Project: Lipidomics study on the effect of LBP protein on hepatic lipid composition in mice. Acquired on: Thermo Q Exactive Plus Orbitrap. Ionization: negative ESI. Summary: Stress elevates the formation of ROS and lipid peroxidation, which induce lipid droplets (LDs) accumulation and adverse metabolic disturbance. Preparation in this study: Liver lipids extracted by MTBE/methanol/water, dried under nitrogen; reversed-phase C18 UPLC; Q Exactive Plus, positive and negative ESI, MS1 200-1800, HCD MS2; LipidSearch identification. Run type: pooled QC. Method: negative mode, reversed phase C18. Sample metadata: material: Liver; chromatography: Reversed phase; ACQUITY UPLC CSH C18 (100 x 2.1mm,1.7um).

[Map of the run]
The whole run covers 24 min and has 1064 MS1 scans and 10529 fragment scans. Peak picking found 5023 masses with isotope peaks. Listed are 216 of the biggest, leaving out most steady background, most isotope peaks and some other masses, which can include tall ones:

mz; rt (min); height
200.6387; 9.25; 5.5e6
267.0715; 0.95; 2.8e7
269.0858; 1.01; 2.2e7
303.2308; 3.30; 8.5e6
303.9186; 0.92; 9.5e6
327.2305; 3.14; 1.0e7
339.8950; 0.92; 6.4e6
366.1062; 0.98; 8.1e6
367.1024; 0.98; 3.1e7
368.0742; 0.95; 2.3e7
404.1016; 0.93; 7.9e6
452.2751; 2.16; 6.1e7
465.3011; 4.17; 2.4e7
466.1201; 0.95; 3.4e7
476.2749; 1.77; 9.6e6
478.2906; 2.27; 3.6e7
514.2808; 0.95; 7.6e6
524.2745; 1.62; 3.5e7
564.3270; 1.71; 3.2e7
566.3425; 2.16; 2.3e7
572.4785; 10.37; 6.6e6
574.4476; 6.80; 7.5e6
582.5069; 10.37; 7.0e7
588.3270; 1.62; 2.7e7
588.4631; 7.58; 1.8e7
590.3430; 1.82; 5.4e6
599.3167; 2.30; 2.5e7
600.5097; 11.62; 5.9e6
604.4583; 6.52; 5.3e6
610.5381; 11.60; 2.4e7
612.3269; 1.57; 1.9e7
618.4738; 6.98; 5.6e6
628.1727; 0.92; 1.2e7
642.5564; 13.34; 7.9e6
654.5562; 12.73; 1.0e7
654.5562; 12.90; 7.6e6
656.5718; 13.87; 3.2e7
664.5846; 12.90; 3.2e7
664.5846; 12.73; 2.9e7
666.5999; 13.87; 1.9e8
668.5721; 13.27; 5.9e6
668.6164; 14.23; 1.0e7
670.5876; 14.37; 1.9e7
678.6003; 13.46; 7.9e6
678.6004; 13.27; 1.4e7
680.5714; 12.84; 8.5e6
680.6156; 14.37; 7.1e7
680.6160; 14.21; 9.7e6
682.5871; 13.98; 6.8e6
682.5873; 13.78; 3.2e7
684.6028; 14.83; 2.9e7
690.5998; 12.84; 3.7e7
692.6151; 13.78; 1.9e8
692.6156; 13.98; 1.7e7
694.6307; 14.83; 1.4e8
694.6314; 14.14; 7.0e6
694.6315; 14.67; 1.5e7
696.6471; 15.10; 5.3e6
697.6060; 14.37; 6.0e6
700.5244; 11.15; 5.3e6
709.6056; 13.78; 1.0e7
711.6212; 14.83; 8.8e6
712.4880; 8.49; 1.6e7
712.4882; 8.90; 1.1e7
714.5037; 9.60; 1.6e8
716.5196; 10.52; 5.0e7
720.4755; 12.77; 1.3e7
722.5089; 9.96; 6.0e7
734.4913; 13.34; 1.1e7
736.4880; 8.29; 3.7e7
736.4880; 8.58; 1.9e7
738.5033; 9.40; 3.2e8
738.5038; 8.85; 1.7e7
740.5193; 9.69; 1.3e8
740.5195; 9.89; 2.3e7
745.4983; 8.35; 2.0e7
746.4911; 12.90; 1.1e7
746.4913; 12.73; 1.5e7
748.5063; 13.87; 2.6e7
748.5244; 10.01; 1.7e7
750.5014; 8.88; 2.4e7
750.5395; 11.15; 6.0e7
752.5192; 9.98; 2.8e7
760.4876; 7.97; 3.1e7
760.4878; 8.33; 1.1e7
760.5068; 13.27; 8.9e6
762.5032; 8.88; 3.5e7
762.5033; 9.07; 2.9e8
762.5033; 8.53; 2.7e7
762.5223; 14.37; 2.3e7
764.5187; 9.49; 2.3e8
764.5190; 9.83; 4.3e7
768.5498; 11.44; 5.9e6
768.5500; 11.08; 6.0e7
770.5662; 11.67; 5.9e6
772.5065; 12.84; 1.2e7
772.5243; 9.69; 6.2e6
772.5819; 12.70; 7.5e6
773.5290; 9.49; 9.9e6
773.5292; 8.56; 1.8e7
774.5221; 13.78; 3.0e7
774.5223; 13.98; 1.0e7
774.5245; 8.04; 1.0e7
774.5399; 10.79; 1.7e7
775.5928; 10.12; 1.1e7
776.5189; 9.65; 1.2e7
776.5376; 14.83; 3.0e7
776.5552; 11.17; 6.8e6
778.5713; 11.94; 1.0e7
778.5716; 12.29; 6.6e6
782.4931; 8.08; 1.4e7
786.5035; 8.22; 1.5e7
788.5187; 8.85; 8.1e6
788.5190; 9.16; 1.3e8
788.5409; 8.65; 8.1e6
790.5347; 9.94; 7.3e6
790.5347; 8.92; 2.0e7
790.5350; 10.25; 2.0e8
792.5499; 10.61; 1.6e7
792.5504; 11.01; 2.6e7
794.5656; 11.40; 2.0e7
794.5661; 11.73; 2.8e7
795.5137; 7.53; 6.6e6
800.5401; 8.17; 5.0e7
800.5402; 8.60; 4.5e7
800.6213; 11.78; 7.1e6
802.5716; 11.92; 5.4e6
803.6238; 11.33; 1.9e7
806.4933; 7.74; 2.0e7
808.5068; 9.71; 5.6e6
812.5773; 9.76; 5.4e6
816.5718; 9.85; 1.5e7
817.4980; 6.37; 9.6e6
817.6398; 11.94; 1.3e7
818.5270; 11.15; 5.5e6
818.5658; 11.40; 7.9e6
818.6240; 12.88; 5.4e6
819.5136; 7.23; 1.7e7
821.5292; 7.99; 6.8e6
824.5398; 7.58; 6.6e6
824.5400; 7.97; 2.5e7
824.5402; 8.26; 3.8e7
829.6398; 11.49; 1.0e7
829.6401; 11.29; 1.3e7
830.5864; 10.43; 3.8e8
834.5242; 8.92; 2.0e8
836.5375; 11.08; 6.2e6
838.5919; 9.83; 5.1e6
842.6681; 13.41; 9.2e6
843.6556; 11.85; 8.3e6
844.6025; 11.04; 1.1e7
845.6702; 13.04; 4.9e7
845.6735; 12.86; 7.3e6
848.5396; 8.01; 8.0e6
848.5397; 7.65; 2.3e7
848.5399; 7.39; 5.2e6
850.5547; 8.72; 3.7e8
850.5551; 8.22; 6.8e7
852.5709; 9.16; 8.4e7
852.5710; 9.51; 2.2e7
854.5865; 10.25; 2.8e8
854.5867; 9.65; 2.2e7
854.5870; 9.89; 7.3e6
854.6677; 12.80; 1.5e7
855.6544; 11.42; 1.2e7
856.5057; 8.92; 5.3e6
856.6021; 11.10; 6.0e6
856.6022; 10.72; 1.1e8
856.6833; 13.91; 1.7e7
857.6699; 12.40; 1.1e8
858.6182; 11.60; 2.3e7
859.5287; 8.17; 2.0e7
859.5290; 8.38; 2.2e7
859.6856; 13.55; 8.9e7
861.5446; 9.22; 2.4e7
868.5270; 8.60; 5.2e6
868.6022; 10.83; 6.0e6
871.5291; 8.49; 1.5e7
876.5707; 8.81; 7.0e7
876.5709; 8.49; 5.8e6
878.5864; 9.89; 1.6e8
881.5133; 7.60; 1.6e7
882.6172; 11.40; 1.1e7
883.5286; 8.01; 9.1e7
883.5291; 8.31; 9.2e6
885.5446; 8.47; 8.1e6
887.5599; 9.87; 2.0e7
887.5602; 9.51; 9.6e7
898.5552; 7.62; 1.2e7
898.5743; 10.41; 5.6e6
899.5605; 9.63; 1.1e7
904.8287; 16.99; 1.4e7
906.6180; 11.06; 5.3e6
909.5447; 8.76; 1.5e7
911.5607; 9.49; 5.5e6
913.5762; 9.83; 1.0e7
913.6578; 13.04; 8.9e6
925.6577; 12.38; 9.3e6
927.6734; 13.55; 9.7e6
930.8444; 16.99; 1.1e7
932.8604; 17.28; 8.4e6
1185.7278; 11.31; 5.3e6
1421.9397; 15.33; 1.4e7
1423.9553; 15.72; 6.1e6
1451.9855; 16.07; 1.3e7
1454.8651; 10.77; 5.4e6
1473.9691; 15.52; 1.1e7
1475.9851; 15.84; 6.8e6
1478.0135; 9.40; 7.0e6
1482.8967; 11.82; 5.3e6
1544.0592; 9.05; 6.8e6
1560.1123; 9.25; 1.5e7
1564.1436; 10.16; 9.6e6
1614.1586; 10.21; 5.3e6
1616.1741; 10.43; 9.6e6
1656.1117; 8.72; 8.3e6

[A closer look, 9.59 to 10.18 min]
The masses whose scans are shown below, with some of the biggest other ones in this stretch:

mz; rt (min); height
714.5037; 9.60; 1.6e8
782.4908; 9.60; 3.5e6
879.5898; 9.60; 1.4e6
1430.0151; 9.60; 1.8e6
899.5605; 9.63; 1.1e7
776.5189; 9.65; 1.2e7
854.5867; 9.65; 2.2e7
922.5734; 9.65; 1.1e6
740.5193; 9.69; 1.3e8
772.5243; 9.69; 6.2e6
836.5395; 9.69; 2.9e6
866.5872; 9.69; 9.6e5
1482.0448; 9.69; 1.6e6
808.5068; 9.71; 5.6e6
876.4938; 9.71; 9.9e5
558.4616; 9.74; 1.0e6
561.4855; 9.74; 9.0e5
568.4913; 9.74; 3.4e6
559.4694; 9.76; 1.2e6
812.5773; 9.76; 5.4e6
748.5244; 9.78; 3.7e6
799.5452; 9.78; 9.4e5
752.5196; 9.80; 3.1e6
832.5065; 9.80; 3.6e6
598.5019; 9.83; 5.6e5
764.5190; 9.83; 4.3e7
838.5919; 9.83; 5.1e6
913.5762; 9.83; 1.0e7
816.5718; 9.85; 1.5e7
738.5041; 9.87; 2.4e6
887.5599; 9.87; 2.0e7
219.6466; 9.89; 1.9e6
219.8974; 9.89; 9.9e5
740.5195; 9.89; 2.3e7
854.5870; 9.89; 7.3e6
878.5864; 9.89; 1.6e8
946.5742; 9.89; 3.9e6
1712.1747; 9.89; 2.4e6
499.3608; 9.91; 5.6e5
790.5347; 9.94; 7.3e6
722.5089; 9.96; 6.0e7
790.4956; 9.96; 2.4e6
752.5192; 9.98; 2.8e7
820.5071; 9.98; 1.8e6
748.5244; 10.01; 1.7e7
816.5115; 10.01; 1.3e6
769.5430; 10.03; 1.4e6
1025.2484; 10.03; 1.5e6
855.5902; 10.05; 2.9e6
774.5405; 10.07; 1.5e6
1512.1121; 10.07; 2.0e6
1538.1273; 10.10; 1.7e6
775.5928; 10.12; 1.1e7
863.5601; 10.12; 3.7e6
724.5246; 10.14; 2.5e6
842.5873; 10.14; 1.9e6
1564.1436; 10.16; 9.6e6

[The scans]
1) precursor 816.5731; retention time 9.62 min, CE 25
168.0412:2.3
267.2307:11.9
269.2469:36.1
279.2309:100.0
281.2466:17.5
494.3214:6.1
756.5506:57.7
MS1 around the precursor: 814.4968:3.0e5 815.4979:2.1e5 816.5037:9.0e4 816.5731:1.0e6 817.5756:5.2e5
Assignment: Peaks explained: 756.5506 C42H79NO8P-, 279.2309 C18H31O2-. PC 17:0_18:2, C43H82NO8P, [M+HCOO]-; phosphatidylcholine by its class-specific fragments. Double-bond positions are not determined.

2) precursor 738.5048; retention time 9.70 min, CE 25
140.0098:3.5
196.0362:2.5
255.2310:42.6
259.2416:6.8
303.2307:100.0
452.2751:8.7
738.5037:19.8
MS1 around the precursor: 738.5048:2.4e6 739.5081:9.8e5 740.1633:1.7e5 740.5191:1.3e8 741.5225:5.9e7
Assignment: Assigned ions: 452.2751 C21H43NO7P-, 303.2307 C20H31O2-, 259.2416 C19H31-, 255.2310 C16H31O2-. Fragments are those of a phosphatidylethanolamine. Mass fits PE 16:0_20:4, C41H74NO8P, as [M-H]-. Chain lengths come from the fragments; sn-positions and double-bond positions are open.

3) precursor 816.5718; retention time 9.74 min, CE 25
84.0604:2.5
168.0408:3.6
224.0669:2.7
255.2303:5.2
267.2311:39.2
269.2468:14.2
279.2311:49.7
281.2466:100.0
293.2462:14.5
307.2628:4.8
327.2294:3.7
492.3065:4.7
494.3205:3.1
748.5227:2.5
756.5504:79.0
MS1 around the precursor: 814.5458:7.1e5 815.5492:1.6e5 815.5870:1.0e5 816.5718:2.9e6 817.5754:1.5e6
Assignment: Assigned ions: 756.5504 C42H79NO8P-, 293.2462 C19H33O2-, 281.2466 C18H33O2-, 279.2311 C18H31O2-, 269.2468 C17H33O2-, 267.2311 C17H31O2-. Level 3: PC 35:2 | C43H82NO8P | [M+HCOO]-. Only the total of carbons and double bonds is known.

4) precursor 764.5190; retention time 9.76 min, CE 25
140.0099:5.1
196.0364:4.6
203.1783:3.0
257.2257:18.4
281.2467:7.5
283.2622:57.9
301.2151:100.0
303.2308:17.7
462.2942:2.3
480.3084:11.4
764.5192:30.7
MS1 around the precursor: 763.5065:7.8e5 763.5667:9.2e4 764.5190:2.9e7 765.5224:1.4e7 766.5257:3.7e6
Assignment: Fragment formulas: 303.2308 C20H31O2-, 301.2151 C20H29O2-, 283.2622 C18H35O2-, 281.2467 C18H33O2-, 257.2257 C19H29-, 140.0099 C2H7NO4P-. The fragments point to phosphatidylethanolamine: PE 18:0_20:5, C43H76NO8P, [M-H]-. Chain lengths come from the fragments; sn-positions and double-bond positions are open.

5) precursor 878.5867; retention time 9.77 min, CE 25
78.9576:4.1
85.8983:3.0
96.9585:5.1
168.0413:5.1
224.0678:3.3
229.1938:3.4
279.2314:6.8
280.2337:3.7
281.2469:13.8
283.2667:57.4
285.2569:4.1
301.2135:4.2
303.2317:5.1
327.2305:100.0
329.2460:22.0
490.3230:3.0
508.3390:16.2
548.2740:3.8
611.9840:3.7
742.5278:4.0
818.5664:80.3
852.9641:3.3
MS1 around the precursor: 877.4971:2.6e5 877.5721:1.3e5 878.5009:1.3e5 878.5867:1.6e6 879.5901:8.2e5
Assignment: Fragments: 818.5664 C47H81NO8P-, 508.3390 C32H46NO4-, 329.2460 C22H33O2-, 327.2305 C22H31O2-. phosphatidylcholine; PC 18:1_22:5; C48H84NO8P; [M+HCOO]-.

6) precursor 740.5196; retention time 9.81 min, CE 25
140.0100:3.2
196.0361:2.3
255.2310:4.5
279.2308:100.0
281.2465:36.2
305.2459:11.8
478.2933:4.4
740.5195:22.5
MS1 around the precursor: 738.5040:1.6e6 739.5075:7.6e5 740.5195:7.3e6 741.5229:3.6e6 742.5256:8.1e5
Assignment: Peaks explained: 305.2459 C20H33O2-, 281.2465 C18H33O2-, 279.2308 C18H31O2-, 255.2310 C16H31O2-. Fragments are those of a phosphatidylethanolamine. Mass fits PE 18:1_18:2, C41H76NO8P, as [M-H]-.

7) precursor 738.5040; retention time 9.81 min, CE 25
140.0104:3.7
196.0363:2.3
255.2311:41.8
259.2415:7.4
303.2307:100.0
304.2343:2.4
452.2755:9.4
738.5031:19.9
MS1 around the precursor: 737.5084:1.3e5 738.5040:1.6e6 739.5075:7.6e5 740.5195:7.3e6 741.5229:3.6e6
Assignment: Level 3: PE 16:0_20:4 | C41H74NO8P | [M-H]-.

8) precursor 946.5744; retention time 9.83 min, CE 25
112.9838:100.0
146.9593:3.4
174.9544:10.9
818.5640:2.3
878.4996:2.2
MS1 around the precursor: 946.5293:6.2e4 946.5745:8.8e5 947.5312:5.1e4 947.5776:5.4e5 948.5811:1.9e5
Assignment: Appears at about the same time as scan 5, and the two masses fit one molecule, C48H84NO8P, as [M+HCOO]- there and [M+HCOO+HCOONa]- here. That would make the ion C50H86NNaO12P-.

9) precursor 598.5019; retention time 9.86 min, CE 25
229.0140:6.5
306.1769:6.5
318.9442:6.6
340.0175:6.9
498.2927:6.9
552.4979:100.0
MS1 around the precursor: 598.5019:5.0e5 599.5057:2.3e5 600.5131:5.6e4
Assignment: Ion formula C35H68NO6-; adduct and structure open.

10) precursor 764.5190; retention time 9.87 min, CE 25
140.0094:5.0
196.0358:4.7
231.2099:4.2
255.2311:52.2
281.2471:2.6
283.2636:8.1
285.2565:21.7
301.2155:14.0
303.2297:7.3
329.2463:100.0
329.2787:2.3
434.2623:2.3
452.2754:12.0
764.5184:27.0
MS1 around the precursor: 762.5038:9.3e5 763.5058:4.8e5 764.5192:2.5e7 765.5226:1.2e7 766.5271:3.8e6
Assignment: Assigned product ions: 329.2463 C22H33O2-, 301.2155 C20H29O2-, 285.2565 C21H33-, 255.2311 C16H31O2-. The fragments point to phosphatidylethanolamine: PE 16:0_22:5, C43H76NO8P, [M-H]-.

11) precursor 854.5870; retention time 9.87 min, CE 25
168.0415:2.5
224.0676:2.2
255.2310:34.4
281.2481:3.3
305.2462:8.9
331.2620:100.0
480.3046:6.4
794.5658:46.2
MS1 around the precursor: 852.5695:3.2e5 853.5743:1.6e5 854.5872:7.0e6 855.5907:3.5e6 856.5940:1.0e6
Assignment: Peaks explained: 794.5658 C45H81NO8P-, 331.2620 C22H35O2-. Fragments are those of a phosphatidylcholine. Mass fits PC 16:0_22:4, C46H84NO8P, as [M+HCOO]-.

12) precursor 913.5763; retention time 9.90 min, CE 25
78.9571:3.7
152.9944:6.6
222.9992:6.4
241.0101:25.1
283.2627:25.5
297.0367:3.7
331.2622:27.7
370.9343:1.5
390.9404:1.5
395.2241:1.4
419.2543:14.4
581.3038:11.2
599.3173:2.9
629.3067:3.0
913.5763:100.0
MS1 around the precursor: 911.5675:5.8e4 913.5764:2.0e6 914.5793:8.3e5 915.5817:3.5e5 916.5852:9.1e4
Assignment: Assigned ions: 419.2543 C21H40O6P-, 331.2622 C22H35O2-, 283.2627 C18H35O2-, 241.0101 C6H10O8P-. phosphatidylinositol; PI 18:0_22:4; C49H87O13P; [M-H]-. Chain lengths come from the fragments; sn-positions and double-bond positions are open.

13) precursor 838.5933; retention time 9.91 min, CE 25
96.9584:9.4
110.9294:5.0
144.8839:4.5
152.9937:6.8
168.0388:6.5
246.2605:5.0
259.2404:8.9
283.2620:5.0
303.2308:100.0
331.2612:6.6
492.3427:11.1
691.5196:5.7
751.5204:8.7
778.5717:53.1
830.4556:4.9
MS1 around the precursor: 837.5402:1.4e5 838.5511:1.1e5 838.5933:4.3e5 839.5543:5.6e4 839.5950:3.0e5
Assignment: Mass differences fit C2H4O2 to 778.5717. Assigned product ions: 778.5717 C45H81NO7P-, 751.5204 C43H76O8P-, 492.3427 C25H51NO6P-, 303.2308 C20H31O2-, 259.2404 C19H31-, 152.9937 C3H6O5P-. Likely formula C46H84NO7P ([M+HCOO]-, ion C47H85NO9P-). (p = 0.89) Likely class: Glycerophospholipids.

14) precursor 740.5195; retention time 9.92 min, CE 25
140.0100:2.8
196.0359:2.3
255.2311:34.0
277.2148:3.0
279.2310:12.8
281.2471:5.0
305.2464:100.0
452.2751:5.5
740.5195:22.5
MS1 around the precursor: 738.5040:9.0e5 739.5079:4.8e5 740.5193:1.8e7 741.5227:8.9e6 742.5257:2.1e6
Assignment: Fragment formulas: 452.2751 C21H43NO7P-, 305.2464 C20H33O2-, 281.2471 C18H33O2-, 279.2310 C18H31O2-, 255.2311 C16H31O2-. PE 16:0_20:3, C41H76NO8P, [M-H]-; phosphatidylethanolamine by its class-specific fragments.

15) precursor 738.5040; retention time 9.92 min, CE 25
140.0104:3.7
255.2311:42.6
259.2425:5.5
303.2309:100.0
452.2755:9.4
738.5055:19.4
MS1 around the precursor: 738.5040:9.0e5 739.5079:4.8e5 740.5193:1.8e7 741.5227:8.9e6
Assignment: Assigned product ions: 303.2309 C20H31O2-, 255.2311 C16H31O2-. Lipid: PE 16:0_20:4 (C41H74NO8P, [M-H]-). Double-bond positions are not determined.

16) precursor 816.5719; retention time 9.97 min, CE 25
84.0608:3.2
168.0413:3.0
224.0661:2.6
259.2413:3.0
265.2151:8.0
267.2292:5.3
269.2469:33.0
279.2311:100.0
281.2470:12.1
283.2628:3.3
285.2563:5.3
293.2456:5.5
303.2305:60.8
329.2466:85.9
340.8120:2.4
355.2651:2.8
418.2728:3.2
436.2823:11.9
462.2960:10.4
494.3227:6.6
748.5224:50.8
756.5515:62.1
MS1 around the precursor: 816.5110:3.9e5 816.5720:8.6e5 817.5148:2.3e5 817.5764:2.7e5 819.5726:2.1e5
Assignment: Fragments: 329.2466 C22H33O2-, 303.2305 C20H31O2-, 279.2311 C18H31O2-. Level 3: PC 17:0_18:2 | C43H82NO8P | [M+HCOO]-. Double-bond positions are not determined.

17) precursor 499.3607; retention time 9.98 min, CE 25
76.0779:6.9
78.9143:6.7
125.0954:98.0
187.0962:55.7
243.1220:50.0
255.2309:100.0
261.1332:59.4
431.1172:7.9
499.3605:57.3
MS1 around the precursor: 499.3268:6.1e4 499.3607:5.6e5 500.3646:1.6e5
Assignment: Assigned ions: 261.1332 C12H21O6-, 255.2309 C16H31O2-, 243.1220 C12H19O5-, 187.0962 C9H15O4-, 125.0954 C8H13O-. Ion formula C28H51O7-; adduct and structure open. (p = 1.00) Likely class: Glycerolipids.

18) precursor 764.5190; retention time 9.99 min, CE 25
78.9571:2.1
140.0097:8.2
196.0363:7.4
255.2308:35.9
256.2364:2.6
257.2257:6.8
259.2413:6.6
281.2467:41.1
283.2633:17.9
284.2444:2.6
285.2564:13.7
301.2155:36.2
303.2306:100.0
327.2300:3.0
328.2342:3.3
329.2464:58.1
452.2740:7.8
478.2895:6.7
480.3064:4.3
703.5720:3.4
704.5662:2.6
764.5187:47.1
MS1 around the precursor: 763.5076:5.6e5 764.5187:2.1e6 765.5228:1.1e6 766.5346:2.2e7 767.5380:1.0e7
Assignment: Assigned ions: 329.2464 C22H33O2-, 303.2306 C20H31O2-, 301.2155 C20H29O2-, 285.2564 C21H33-, 281.2467 C18H33O2-, 255.2308 C16H31O2-. Fragments are those of a phosphatidylethanolamine. Mass fits PE 38:5, C43H76NO8P, as [M-H]-. Only the total of carbons and double bonds is known.

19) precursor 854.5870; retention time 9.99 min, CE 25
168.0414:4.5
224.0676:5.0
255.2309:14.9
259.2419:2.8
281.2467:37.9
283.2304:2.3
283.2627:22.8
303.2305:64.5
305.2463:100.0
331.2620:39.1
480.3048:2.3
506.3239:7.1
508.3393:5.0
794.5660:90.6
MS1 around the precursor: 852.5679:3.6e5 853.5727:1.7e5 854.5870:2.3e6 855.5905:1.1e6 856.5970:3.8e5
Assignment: Fragment formulas: 794.5660 C45H81NO8P-, 331.2620 C22H35O2-, 305.2463 C20H33O2-, 303.2305 C20H31O2-, 283.2627 C18H35O2-, 281.2467 C18H33O2-. Lipid: PC 38:4 (C46H84NO8P, [M+HCOO]-).

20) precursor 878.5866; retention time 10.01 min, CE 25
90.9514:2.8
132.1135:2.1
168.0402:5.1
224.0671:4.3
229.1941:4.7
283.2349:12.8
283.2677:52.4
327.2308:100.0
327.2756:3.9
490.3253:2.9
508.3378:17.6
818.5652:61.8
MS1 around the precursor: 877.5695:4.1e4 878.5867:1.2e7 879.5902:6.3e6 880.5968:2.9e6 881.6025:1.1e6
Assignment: Assigned ions: 818.5652 C47H81NO8P-, 327.2308 C22H31O2-. Likely formula C48H84NO8P ([M+HCOO]-, ion C49H85NO10P-). (p = 0.97) Likely class: Glycerophospholipids.

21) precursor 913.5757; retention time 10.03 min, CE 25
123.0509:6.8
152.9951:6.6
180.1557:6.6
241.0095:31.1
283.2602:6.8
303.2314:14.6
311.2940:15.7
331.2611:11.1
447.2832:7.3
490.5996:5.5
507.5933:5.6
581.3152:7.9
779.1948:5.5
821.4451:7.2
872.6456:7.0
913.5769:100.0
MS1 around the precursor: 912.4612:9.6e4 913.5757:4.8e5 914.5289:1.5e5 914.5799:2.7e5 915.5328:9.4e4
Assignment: Assigned ions: 311.2940 C20H39O2-, 303.2314 C20H31O2-, 241.0095 C6H10O8P-. PI 20:0_20:4, C49H87O13P, [M-H]-; phosphatidylinositol by its class-specific fragments.

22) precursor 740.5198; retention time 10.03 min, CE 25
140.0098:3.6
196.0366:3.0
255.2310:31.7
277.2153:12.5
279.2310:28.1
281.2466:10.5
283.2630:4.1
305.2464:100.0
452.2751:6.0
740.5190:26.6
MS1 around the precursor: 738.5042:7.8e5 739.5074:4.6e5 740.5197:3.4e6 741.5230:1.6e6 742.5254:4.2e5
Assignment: Fragments: 305.2464 C20H33O2-, 255.2310 C16H31O2-. Lipid: PE 16:0_20:3 (C41H76NO8P, [M-H]-). Chain lengths come from the fragments; sn-positions and double-bond positions are open.

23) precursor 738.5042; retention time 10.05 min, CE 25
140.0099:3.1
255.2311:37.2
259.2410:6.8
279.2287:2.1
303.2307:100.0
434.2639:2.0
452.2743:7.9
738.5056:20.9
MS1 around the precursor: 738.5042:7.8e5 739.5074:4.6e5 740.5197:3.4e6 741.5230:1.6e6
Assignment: Assigned ions: 452.2743 C21H43NO7P-, 303.2307 C20H31O2-, 255.2311 C16H31O2-. Lipid: PE 16:0_20:4 (C41H74NO8P, [M-H]-). Double-bond positions are not determined.

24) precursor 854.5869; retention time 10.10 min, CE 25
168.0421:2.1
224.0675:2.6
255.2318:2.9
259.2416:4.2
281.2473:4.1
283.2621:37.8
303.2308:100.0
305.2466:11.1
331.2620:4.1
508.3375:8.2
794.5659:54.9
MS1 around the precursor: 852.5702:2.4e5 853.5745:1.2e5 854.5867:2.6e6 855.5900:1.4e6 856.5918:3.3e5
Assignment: Assigned product ions: 794.5659 C45H81NO8P-, 303.2308 C20H31O2-. The fragments point to phosphatidylcholine: PC 18:0_20:4, C46H84NO8P, [M+HCOO]-.

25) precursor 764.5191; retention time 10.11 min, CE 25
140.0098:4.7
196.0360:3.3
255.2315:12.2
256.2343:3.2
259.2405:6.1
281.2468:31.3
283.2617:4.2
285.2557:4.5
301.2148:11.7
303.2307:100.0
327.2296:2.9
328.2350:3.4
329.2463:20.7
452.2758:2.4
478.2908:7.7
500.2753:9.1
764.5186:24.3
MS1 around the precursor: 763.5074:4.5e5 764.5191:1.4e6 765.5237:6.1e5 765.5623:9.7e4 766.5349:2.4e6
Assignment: Peaks explained: 303.2307 C20H31O2-, 281.2468 C18H33O2-. phosphatidylethanolamine; PE 38:5; C43H76NO8P; [M-H]-.

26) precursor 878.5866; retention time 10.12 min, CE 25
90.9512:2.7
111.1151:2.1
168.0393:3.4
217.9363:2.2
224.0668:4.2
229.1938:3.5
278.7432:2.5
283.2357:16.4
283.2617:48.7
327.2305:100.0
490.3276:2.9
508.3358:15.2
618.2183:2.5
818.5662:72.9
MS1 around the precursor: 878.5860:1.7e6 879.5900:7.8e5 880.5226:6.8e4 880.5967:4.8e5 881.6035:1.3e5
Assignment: Assigned product ions: 818.5662 C47H81NO8P-, 508.3358 C25H51NO7P-, 327.2305 C22H31O2-, 283.2617 C18H35O2-, 224.0668 C7H15NO5P-. PC 18:0_22:6, C48H84NO8P, [M+HCOO]-; phosphatidylcholine by its class-specific fragments. Chain lengths come from the fragments; sn-positions and double-bond positions are open.

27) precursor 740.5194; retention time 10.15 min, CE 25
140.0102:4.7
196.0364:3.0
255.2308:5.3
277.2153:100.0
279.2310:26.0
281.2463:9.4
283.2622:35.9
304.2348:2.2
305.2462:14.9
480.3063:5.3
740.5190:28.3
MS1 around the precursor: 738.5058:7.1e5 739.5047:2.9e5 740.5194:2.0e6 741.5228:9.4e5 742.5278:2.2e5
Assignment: Peaks explained: 283.2622 C18H35O2-, 279.2310 C18H31O2-, 277.2153 C18H29O2-. Level 3: PE 18:0_18:3 | C41H76NO8P | [M-H]-. Double-bond positions are not determined.

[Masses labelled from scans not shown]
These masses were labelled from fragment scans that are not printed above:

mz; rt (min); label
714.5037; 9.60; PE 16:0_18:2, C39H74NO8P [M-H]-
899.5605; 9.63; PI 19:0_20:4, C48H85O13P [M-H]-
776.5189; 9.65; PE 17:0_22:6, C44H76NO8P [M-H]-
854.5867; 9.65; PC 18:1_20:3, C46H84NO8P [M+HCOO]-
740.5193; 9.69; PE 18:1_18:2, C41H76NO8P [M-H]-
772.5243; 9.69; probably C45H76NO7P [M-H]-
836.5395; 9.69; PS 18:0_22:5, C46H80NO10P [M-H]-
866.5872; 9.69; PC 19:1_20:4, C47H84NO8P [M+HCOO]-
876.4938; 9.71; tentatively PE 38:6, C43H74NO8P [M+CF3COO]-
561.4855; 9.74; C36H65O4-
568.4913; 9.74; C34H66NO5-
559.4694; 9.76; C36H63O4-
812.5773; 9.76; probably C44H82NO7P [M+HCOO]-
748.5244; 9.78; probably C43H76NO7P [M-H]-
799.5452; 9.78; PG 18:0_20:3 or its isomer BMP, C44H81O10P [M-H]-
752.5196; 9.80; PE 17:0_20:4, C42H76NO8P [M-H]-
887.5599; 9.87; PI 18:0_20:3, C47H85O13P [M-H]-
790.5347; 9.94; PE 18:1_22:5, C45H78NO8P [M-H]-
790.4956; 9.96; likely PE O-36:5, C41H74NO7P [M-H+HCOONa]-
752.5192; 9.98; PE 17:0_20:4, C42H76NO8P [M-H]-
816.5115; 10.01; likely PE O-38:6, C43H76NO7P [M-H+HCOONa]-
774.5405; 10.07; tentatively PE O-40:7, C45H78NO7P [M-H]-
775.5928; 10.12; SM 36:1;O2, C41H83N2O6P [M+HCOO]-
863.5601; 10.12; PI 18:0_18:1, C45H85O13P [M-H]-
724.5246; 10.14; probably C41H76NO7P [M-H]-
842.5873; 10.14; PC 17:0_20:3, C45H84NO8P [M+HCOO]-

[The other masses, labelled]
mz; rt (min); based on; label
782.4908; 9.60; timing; probably [M-H+HCOONa]- of the molecule that gives 714.5037 (PE 16:0_18:2)
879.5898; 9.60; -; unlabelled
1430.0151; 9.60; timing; probably [2M-H]- of the molecule that gives 714.5037 (PE 16:0_18:2)
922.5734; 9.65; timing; probably [M+HCOO+HCOONa]- of the molecule that gives 854.5867 (PC 18:1_20:3)
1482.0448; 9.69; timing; probably [2M-H]- of the molecule that gives 740.5193 (PE 18:1_18:2)
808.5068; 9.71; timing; probably [M-H+HCOONa]- of the molecule that gives 740.5193 (PE 18:1_18:2)
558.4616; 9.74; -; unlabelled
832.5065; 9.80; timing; probably [M-H+HCOONa]- of the molecule that gives 764.5190 (PE 18:0_20:5)
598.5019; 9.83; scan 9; probably C35H68NO6-
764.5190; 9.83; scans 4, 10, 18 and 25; PE 18:0_20:5, C43H76NO8P [M-H]-
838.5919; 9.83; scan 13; probably C46H84NO7P [M+HCOO]-
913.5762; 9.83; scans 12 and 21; PI 18:0_22:4, C49H87O13P [M-H]-
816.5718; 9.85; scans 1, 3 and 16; PC 17:0_18:2, C43H82NO8P [M+HCOO]-
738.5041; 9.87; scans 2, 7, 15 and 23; PE 16:0_20:4, C41H74NO8P [M-H]-
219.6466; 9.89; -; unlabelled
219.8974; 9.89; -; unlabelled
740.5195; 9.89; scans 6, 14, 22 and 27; PE 18:1_18:2, C41H76NO8P [M-H]-
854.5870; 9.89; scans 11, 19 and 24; PC 16:0_22:4, C46H84NO8P [M+HCOO]-
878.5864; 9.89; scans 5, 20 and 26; PC 18:1_22:5, C48H84NO8P [M+HCOO]-
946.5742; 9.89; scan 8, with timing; probably [M+HCOO+HCOONa]- of the molecule that gives 878.5864 (PC 18:1_22:5)
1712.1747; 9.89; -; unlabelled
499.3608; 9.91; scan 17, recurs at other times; C28H51O7- (perhaps background, or a peak's tail)
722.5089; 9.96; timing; probably [M-H]- of the molecule that gives 790.4956 (likely PE O-36:5)
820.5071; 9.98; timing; probably [M-H+HCOONa]- of the molecule that gives 752.5192 (PE 17:0_20:4)
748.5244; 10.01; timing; probably [M-H]- of the molecule that gives 816.5115 (likely PE O-38:6)
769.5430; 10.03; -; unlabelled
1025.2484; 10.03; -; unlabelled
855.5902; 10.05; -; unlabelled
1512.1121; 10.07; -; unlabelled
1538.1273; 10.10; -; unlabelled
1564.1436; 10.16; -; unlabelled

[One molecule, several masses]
- At 9.60 min, 3 masses probably come from one molecule, PE 16:0_18:2 (C39H74NO8P): 714.5037 [M-H]-, 782.4908 [M-H+HCOONa]- and 1430.0151 [2M-H]-.
- At 9.65 min, 2 masses probably come from one molecule, PC 18:1_20:3 (C46H84NO8P): 854.5867 [M+HCOO]- and 922.5734 [M+HCOO+HCOONa]-.
- At 9.69 min, 3 masses probably come from one molecule, PE 18:1_18:2 (C41H76NO8P): 740.5193 [M-H]-, 808.5068 [M-H+HCOONa]- and 1482.0448 [2M-H]-.
- At 9.83 min, 2 masses probably come from one molecule, PE 18:0_20:5 (C43H76NO8P): 764.5190 [M-H]- and 832.5065 [M-H+HCOONa]-.
- At 9.89 min, 2 masses probably come from one molecule, PC 18:1_22:5 (C48H84NO8P): 878.5864 [M+HCOO]- and 946.5742 [M+HCOO+HCOONa]-.
- At 9.96 min, 2 masses probably come from one molecule, likely PE O-36:5 (C41H74NO7P): 790.4956 [M-H+HCOONa]- and 722.5089 [M-H]-.
- At 9.98 min, 2 masses probably come from one molecule, PE 17:0_20:4 (C42H76NO8P): 752.5192 [M-H]- and 820.5071 [M-H+HCOONa]-.
- At 10.01 min, 2 masses probably come from one molecule, likely PE O-38:6 (C43H76NO7P): 816.5115 [M-H+HCOONa]- and 748.5244 [M-H]-.